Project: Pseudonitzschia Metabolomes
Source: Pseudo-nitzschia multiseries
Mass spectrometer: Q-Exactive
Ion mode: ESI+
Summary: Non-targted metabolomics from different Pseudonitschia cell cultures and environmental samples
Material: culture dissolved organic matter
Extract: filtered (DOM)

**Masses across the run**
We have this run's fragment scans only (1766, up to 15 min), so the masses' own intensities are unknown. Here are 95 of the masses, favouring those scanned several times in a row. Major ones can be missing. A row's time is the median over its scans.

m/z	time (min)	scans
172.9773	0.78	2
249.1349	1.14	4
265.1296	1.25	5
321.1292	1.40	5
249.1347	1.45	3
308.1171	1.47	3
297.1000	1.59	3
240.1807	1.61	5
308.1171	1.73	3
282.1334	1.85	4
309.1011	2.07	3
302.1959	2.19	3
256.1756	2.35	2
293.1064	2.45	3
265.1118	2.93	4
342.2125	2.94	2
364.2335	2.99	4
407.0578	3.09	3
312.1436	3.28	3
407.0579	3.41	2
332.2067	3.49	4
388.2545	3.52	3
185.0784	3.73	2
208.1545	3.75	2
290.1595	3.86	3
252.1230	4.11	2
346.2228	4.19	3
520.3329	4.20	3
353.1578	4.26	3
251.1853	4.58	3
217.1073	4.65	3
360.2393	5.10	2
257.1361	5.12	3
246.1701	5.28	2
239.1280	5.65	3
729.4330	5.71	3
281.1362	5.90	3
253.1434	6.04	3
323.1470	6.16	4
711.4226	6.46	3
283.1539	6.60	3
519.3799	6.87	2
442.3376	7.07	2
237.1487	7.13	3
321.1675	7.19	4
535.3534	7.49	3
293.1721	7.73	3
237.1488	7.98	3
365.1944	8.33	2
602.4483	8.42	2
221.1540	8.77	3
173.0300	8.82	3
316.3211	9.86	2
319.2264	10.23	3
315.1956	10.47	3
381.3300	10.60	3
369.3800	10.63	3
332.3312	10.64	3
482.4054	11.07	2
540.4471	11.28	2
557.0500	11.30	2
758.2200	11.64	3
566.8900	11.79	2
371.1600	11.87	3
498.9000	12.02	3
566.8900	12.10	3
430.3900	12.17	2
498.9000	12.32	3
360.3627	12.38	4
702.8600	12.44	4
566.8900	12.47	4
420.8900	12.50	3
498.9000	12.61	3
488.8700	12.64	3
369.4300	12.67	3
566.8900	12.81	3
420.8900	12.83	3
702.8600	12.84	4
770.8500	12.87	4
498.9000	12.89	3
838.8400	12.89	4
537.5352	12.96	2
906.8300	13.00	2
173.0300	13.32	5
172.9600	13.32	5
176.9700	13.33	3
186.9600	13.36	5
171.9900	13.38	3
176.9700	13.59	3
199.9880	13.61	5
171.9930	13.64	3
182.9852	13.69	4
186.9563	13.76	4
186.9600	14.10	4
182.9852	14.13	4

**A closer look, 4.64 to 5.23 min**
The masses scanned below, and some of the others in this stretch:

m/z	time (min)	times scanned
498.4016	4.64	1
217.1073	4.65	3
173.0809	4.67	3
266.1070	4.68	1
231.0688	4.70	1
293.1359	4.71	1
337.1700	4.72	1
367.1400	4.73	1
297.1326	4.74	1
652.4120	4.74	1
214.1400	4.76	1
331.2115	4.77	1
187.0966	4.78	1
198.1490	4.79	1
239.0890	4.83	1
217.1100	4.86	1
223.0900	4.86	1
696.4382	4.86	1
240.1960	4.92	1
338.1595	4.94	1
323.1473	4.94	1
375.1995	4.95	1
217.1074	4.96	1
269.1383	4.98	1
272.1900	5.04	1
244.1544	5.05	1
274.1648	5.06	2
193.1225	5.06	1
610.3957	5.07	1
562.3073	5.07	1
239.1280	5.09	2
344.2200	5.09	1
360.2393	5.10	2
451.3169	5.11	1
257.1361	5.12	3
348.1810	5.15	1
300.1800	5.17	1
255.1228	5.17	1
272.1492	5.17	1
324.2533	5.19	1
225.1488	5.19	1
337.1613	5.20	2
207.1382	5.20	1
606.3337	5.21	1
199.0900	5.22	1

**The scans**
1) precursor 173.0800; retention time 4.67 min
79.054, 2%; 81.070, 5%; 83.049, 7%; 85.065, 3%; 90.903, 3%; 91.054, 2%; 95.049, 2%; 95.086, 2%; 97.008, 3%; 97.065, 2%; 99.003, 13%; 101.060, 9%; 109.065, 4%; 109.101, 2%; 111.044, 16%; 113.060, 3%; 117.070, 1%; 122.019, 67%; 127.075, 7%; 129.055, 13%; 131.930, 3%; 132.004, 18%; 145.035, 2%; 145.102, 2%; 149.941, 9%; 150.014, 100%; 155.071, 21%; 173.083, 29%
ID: Losses from the precursor: H2O to 155.071. Fragments with one fitting formula: 155.071 C8H11O3+, 129.055 C6H9O3+, 127.075 C7H11O2+, 111.044 C6H7O2+, 101.060 C5H9O2+, 83.049 C5H7O+, 81.070 C6H9+. No formula scored well. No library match.

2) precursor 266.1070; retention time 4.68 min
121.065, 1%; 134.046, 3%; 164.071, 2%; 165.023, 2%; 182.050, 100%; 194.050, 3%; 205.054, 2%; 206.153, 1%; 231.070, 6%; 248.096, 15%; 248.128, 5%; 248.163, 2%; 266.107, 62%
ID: Likely CSc1nc(NCC=C(C)CO)c2[nH]cnc2n1 (C11H15N5OS, [M+H]+). (p = 0.80). Class: Imidazopyrimidines.
Chance of each structure for C11H15N5OS [M+H]+: CSc1nc(NCC=C(C)CO)c2[nH]cnc2n1: 0.80 | none of these: 0.20
Peak assignments: 182.050 C6H8N5S+ (*Nc1nc(SC)nc2nc[nH]c12) | 231.070 C11H11N4S+ | 248.096 C11H14N5S+ | 266.107 C11H16N5OS+ precursor

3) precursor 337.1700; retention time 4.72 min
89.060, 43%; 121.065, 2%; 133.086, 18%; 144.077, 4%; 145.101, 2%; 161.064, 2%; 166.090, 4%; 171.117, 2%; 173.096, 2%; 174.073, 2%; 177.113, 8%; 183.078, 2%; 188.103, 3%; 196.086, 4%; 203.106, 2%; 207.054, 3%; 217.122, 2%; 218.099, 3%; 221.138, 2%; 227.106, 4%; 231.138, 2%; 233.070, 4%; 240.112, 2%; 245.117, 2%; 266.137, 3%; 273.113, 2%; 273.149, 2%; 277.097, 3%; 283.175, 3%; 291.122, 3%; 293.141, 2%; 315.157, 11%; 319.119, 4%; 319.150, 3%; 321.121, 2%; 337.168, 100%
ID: Fragments with one fitting formula: 144.077 C5H10N3O2+, 133.086 C6H13O3+, 89.060 C4H9O2+. No formula scored well. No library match.

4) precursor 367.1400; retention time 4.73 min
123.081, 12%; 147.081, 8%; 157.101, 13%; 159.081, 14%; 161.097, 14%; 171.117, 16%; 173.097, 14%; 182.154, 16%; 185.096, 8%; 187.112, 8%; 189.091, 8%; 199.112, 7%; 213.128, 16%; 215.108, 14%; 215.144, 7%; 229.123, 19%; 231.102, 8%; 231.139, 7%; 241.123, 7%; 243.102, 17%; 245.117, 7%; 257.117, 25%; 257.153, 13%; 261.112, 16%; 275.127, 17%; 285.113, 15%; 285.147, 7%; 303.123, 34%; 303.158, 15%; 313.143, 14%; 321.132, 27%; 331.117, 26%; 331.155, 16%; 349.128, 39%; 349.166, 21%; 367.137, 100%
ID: Losses from the precursor: H2O to 349.128. Fragments with one fitting formula: 171.117 C13H15+, 157.101 C12H13+, 123.081 C8H11O+. No formula scored well. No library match.

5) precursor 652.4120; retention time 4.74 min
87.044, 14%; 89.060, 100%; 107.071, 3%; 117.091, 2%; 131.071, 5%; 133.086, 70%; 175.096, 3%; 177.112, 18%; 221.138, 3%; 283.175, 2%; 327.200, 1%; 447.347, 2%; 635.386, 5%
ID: Level 3: C28H58O15 | [M+NH4]+ | HO-PEG14-OH or isomer | OCCOCCOCCOCCOCCOCCOCCOCCOCCOCCOCCOCCOCCOCCO.
Peak assignments: 87.044 C4H7O2+ | 89.060 C4H9O2+ | 117.091 C6H13O2+ | 131.071 C6H11O3+ | 133.086 C6H13O3+ | 175.096 C8H15O4+ | 177.112 C8H17O4+ | 221.138 C10H21O5+ | 635.386 C28H59O15+

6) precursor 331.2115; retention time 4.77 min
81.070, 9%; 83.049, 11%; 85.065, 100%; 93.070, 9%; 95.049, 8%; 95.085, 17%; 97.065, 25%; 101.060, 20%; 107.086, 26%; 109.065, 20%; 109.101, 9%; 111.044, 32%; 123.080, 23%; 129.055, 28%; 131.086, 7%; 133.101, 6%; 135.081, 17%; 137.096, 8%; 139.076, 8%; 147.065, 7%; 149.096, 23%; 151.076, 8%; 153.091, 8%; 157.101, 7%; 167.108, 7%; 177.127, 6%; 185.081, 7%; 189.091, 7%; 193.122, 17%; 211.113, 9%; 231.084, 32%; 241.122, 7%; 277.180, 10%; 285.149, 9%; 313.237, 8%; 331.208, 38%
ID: Best ion formula, uncertain: C17H31O6+. (p = 0.65).
Peak assignments: 81.070 C6H9+ | 83.049 C5H7O+ | 85.065 C5H9O+ | 93.070 C7H9+ | 95.049 C6H7O+ | 95.085 C7H11+ | 97.065 C6H9O+ | 101.060 C5H9O2+ | 107.086 C8H11+ | 109.065 C7H9O+ | 109.101 C8H13+ | 111.044 C6H7O2+ | 123.080 C8H11O+ | 129.055 C6H9O3+ | 131.086 C10H11+ | 133.101 C10H13+ | 135.081 C9H11O+ | 137.096 C9H13O+ | 139.076 C8H11O2+ | 147.065 C6H11O4+ | 149.096 C10H13O+ | 151.076 C9H11O2+ | 153.091 C9H13O2+ | 157.101 C12H13+ | 167.108 C10H15O2+ | 185.081 C9H13O4+ | 277.180 C17H25O3+

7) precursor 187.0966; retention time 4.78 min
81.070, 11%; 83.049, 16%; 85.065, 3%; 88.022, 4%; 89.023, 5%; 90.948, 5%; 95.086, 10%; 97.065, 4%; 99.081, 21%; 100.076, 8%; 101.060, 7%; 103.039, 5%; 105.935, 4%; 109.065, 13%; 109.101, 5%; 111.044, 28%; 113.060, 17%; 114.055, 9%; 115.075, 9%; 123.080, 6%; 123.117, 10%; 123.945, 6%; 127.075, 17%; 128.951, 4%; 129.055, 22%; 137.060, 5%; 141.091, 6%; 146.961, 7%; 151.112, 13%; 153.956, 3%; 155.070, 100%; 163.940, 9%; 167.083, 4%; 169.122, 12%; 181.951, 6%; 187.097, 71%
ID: Composition C9H15O4+; not identified further. (p = 0.99).
Peak assignments: 81.070 C6H9+ | 83.049 C5H7O+ | 89.023 C3H5O3+ | 95.086 C7H11+ | 99.081 C6H11O+ | 101.060 C5H9O2+ | 103.039 C4H7O3+ | 109.065 C7H9O+ | 109.101 C8H13+ | 111.044 C6H7O2+ | 113.060 C6H9O2+ | 115.075 C6H11O2+ | 123.080 C8H11O+ | 127.075 C7H11O2+ | 129.055 C6H9O3+ | 137.060 C8H9O2+ | 141.091 C8H13O2+ | 155.070 C8H11O3+ | 187.097 C9H15O4+ precursor

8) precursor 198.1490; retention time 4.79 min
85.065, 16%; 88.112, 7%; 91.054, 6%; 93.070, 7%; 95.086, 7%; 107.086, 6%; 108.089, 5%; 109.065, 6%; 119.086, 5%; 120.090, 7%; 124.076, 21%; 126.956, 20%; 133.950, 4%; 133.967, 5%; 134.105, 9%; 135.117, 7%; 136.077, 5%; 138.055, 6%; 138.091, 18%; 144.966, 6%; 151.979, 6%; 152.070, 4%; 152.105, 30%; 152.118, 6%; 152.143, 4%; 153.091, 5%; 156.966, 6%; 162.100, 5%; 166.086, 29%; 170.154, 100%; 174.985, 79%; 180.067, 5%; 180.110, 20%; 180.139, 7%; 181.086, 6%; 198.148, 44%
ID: Composition C11H20NO2+; not identified further.

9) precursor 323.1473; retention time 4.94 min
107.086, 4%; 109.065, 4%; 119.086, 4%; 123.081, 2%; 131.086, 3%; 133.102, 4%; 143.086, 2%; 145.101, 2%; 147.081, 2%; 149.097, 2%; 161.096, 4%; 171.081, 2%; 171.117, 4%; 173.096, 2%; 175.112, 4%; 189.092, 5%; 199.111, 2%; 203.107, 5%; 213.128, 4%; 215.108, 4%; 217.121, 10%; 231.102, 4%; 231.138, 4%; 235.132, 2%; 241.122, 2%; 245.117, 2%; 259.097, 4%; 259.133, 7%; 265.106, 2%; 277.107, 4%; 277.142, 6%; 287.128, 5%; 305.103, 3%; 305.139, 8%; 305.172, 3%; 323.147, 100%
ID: Best ion formula, uncertain: C15H24NaO6+. This ion alone may not settle the call. (p = 0.70).
Peak assignments: 107.086 C8H11+ | 109.065 C7H9O+ | 119.086 C9H11+ | 123.081 C8H11O+ | 131.086 C10H11+ | 133.102 C10H13+ | 143.086 C11H11+ | 145.101 C11H13+ | 147.081 C10H11O+ | 149.097 C10H13O+ | 161.096 C11H13O+ | 171.081 C12H11O+ | 171.117 C13H15+ | 173.096 C12H13O+ | 175.112 C12H15O+ | 189.092 C12H13O2+ | 199.111 C14H15O+ | 203.107 C13H15O2+ | 215.108 C14H15O2+ | 217.121 C12H18NaO2+ | 231.102 C14H15O3+ | 231.138 C15H19O2+ | 245.117 C15H17O3+ | 265.106 C12H18NaO5+ | 277.142 C14H22NaO4+ | 323.147 C15H24NaO6+ precursor

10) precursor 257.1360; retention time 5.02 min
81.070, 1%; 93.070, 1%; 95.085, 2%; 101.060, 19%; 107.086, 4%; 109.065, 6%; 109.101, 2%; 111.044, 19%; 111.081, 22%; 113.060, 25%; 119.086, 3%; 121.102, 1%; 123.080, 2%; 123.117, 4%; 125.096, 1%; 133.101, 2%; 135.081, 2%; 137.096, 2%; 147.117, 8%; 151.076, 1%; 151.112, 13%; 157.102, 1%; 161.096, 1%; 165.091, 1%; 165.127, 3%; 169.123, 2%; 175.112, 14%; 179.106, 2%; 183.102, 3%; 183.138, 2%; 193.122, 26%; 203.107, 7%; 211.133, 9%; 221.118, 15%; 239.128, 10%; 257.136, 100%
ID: Fragments with one fitting formula: 157.102 C12H13+, 147.117 C11H15+, 133.101 C10H13+, 121.102 C9H13+, 119.086 C9H11+, 107.086 C8H11+, 101.060 C5H9O2+, 95.085 C7H11+, 81.070 C6H9+. No formula scored well. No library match.

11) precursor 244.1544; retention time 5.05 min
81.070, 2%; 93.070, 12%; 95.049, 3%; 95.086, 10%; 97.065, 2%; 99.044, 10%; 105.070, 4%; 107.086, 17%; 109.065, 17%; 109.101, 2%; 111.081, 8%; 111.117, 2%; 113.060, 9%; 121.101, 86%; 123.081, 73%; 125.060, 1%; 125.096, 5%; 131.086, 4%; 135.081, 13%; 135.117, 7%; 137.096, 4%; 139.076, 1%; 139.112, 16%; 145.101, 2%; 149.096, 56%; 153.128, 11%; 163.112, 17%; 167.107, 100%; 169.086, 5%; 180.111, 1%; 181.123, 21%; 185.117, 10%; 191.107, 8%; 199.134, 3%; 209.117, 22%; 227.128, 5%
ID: Composition C12H22NO4+; not identified further. (p = 1.00).
Peak assignments: 93.070 C7H9+ | 95.086 C7H11+ | 99.044 C5H7O2+ | 107.086 C8H11+ | 109.065 C7H9O+ | 111.081 C7H11O+ | 113.060 C6H9O2+ | 121.101 C9H13+ | 123.081 C8H11O+ | 125.096 C8H13O+ | 135.081 C9H11O+ | 135.117 C10H15+ | 139.112 C9H15O+ | 149.096 C10H13O+ | 153.128 C10H17O+ | 163.112 C11H15O+ | 167.107 C10H15O2+ | 169.086 C9H13O3+ | 181.123 C11H17O2+ | 185.117 C10H17O3+ | 191.107 C12H15O2+ | 209.117 C12H17O3+ | 227.128 C12H19O4+

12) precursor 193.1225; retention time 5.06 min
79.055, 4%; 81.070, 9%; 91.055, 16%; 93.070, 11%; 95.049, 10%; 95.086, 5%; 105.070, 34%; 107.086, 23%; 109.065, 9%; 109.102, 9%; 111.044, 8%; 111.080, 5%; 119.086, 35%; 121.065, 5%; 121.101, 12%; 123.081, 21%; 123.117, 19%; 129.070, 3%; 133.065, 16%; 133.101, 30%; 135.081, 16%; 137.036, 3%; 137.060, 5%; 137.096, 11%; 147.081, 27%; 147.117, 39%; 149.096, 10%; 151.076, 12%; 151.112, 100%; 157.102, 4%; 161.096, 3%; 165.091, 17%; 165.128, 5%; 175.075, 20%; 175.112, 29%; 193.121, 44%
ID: Composition C12H17O2+; not identified further. (p = 1.00).
Peak assignments: 81.070 C6H9+ | 91.055 C7H7+ | 93.070 C7H9+ | 95.049 C6H7O+ | 95.086 C7H11+ | 105.070 C8H9+ | 107.086 C8H11+ | 109.065 C7H9O+ | 109.102 C8H13+ | 111.044 C6H7O2+ | 111.080 C7H11O+ | 119.086 C9H11+ | 121.065 C8H9O+ | 121.101 C9H13+ | 123.081 C8H11O+ | 123.117 C9H15+ | 133.065 C9H9O+ | 133.101 C10H13+ | 135.081 C9H11O+ | 137.060 C8H9O2+ | 137.096 C9H13O+ | 147.081 C10H11O+ | 147.117 C11H15+ | 149.096 C10H13O+ | 151.076 C9H11O2+ | 151.112 C10H15O+ | 157.102 C12H13+ | 165.091 C10H13O2+ | 165.128 C11H17O+ | 175.112 C12H15O+ | 193.121 C12H17O2+ precursor

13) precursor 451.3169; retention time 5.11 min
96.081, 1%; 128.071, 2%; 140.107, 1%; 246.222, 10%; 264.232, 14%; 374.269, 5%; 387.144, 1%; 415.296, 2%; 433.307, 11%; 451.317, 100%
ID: Composition C25H43N2O5+; not identified further. (p = 0.98).
Peak assignments: 96.081 C6H10N+ | 128.071 C6H10NO2+ | 246.222 C17H28N+ | 264.232 C17H30NO+ | 374.269 C23H36NO3+ | 415.296 C25H39N2O3+ | 433.307 C25H41N2O4+ | 451.317 C25H43N2O5+ precursor

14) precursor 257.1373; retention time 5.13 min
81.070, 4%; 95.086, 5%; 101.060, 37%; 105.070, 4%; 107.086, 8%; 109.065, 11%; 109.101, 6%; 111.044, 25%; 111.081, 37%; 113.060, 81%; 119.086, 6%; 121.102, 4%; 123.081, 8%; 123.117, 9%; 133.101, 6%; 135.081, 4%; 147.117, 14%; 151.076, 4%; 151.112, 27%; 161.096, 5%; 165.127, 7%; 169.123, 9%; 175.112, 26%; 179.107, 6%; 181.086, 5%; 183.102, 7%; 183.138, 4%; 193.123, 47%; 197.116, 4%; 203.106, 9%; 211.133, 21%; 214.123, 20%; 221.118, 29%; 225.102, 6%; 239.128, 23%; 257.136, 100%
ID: Losses from the precursor: H2O to 239.128, CH2O2 to 211.133, 3 H2O to 203.106. Fragments with one fitting formula: 169.123 C10H17O2+, 165.127 C11H17O+, 151.112 C10H15O+, 151.076 C9H11O2+, 147.117 C11H15+, 133.101 C10H13+, 123.117 C9H15+, 123.081 C8H11O+, 121.102 C9H13+, 119.086 C9H11+, 113.060 C6H9O2+, 111.081 C7H11O+, 111.044 C6H7O2+, 109.101 C8H13+, 109.065 C7H9O+, 107.086 C8H11+, 101.060 C5H9O2+, 95.086 C7H11+, 81.070 C6H9+. No formula scored well. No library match.

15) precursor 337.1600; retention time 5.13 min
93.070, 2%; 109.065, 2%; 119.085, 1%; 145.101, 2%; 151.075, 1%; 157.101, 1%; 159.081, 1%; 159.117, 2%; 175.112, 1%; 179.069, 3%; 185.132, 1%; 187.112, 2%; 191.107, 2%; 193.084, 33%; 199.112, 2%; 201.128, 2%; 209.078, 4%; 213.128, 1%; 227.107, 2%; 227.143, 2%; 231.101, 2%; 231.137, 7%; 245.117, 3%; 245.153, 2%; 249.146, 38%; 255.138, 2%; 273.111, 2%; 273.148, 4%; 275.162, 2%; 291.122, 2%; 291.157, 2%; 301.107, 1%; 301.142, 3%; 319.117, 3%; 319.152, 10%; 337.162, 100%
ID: Best ion formula, uncertain: C16H26NaO6+. (p = 0.74).
Peak assignments: 93.070 C7H9+ | 109.065 C7H9O+ | 145.101 C11H13+ | 159.117 C12H15+ | 179.069 C8H12NaO3+ | 187.112 C13H15O+ | 191.107 C12H15O2+ | 193.084 C9H14NaO3+ | 199.112 C14H15O+ | 201.128 C14H17O+ | 227.107 C15H15O2+ | 231.101 C14H15O3+ | 231.137 C13H20NaO2+ | 245.117 C15H17O3+ | 245.153 C16H21O2+ | 249.146 C13H22NaO3+ | 275.162 C15H24NaO3+ | 291.157 C15H24NaO4+ | 319.152 C16H24NaO5+ | 337.162 C16H26NaO6+ precursor

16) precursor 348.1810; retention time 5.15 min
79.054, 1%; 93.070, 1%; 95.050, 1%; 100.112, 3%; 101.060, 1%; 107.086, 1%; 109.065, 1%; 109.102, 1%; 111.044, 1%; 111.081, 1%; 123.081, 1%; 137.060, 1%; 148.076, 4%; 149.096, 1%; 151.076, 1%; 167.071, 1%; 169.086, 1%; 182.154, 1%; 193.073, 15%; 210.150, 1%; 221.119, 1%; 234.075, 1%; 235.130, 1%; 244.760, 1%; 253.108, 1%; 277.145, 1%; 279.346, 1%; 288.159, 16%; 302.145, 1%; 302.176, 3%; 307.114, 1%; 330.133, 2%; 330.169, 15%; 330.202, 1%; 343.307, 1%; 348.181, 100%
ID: C19H26NO5+; most likely C19H25NO5 as [M+H]+. No structure assigned. (p = 0.73).
Peak assignments: 79.054 C6H7+ | 93.070 C7H9+ | 100.112 C6H14N+ | 101.060 C5H9O2+ | 107.086 C8H11+ | 109.065 C7H9O+ | 109.102 C8H13+ | 111.044 C6H7O2+ | 111.081 C7H11O+ | 123.081 C8H11O+ | 137.060 C8H9O2+ | 148.076 C9H10NO+ | 149.096 C10H13O+ | 151.076 C9H11O2+ | 167.071 C9H11O3+ | 169.086 C9H13O3+ | 182.154 C11H20NO+ | 193.073 C10H11NO3+• | 234.075 C12H12NO4+ | 277.145 C16H21O4+ | 288.159 C17H22NO3+ | 302.176 C18H24NO3+ | 330.169 C19H24NO4+ | 348.181 C19H26NO5+ precursor

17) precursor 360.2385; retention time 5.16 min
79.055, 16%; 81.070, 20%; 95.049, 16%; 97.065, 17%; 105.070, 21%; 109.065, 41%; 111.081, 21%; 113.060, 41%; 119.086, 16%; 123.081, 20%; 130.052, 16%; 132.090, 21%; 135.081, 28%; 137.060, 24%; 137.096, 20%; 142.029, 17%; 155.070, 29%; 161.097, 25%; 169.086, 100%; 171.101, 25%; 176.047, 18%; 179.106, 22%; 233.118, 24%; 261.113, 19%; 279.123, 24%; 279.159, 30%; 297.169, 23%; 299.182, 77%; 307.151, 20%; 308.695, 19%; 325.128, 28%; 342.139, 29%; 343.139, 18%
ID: Best ion formula, uncertain: C18H34NO6+. (p = 0.60).
Peak assignments: 79.055 C6H7+ | 81.070 C6H9+ | 95.049 C6H7O+ | 97.065 C6H9O+ | 105.070 C8H9+ | 109.065 C7H9O+ | 111.081 C7H11O+ | 113.060 C6H9O2+ | 119.086 C9H11+ | 123.081 C8H11O+ | 135.081 C9H11O+ | 137.060 C8H9O2+ | 137.096 C9H13O+ | 155.070 C8H11O3+ | 161.097 C11H13O+ | 169.086 C9H13O3+ | 171.101 C9H15O3+ | 176.047 C10H8O3+• | 179.106 C11H15O2+ | 279.159 C16H23O4+

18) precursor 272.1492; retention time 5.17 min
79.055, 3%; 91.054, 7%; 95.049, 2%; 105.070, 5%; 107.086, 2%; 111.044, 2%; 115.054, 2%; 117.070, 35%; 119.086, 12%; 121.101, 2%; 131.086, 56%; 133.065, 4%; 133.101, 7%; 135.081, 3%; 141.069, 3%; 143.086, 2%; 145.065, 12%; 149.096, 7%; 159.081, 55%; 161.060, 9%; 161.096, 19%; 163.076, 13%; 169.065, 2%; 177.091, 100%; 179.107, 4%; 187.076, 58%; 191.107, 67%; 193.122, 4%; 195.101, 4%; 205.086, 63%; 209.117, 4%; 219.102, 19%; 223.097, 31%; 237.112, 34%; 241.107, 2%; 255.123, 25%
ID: C13H22NO5+; most likely C13H18O5 as [M+NH4]+. No structure assigned. (p = 1.00).
Peak assignments: 91.054 C7H7+ | 105.070 C8H9+ | 117.070 C9H9+ | 119.086 C9H11+ | 131.086 C10H11+ | 133.101 C10H13+ | 145.065 C10H9O+ | 149.096 C10H13O+ | 159.081 C11H11O+ | 161.060 C10H9O2+ | 161.096 C11H13O+ | 163.076 C10H11O2+ | 177.091 C11H13O2+ | 187.076 C12H11O2+ | 191.107 C12H15O2+ | 193.122 C12H17O2+ | 205.086 C12H13O3+ | 209.117 C12H17O3+ | 219.102 C13H15O3+ | 223.097 C12H15O4+ | 237.112 C13H17O4+ | 255.123 C13H19O5+

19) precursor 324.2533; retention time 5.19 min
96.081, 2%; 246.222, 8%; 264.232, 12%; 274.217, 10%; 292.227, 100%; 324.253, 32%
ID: C19H34NO3+; most likely C19H33NO3 as [M+H]+. No structure assigned. (p = 0.74).
Peak assignments: 246.222 C17H28N+ | 264.232 C17H30NO+ | 274.217 C18H28NO+ | 292.227 C18H30NO2+ | 324.253 C19H34NO3+ precursor

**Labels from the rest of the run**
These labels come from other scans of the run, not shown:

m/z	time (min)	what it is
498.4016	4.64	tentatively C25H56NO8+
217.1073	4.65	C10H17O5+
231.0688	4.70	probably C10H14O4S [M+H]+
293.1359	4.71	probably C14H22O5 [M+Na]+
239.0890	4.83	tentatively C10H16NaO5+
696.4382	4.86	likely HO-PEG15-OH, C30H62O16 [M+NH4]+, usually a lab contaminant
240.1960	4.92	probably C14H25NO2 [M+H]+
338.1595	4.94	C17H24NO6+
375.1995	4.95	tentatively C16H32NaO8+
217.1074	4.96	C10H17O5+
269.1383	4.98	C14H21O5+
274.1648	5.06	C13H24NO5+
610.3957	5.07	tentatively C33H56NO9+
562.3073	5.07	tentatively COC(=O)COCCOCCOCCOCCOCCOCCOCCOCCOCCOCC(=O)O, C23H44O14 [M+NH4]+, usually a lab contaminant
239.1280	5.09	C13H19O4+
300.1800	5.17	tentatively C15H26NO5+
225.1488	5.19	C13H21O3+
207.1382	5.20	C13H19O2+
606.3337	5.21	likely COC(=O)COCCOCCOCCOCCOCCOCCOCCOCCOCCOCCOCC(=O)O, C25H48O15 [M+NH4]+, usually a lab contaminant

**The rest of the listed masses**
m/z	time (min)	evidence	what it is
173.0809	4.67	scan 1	unlabelled
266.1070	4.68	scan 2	likely CSc1nc(NCC=C(C)CO)c2[nH]cnc2n1, C11H15N5OS [M+H]+
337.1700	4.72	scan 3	unlabelled
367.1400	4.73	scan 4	unlabelled
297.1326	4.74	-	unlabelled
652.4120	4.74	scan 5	tentatively HO-PEG14-OH or an isomer, C28H58O15 [M+NH4]+, usually a lab contaminant
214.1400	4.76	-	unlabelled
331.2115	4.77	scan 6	tentatively C17H31O6+
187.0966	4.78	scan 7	C9H15O4+
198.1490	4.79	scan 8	probably C11H20NO2+
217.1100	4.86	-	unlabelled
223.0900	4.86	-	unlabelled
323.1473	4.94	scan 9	tentatively C15H24NaO6+
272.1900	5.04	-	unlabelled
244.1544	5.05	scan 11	C12H22NO4+
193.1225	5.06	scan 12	C12H17O2+
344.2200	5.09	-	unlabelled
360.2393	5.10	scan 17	tentatively C18H34NO6+
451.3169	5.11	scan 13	C25H43N2O5+
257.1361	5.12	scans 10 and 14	unlabelled
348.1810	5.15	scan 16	probably C19H25NO5 [M+H]+
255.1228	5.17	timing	probably [M+H]+ of the molecule that gives 272.1492 (C13H18O5)
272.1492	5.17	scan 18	probably C13H18O5 [M+NH4]+
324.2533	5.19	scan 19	probably C19H33NO3 [M+H]+
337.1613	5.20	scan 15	tentatively C16H26NaO6+
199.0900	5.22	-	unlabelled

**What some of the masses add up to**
- At 5.17 min, 2 masses probably come from one molecule, C13H18O5: 272.1492 [M+NH4]+ and 255.1228 [M+H]+.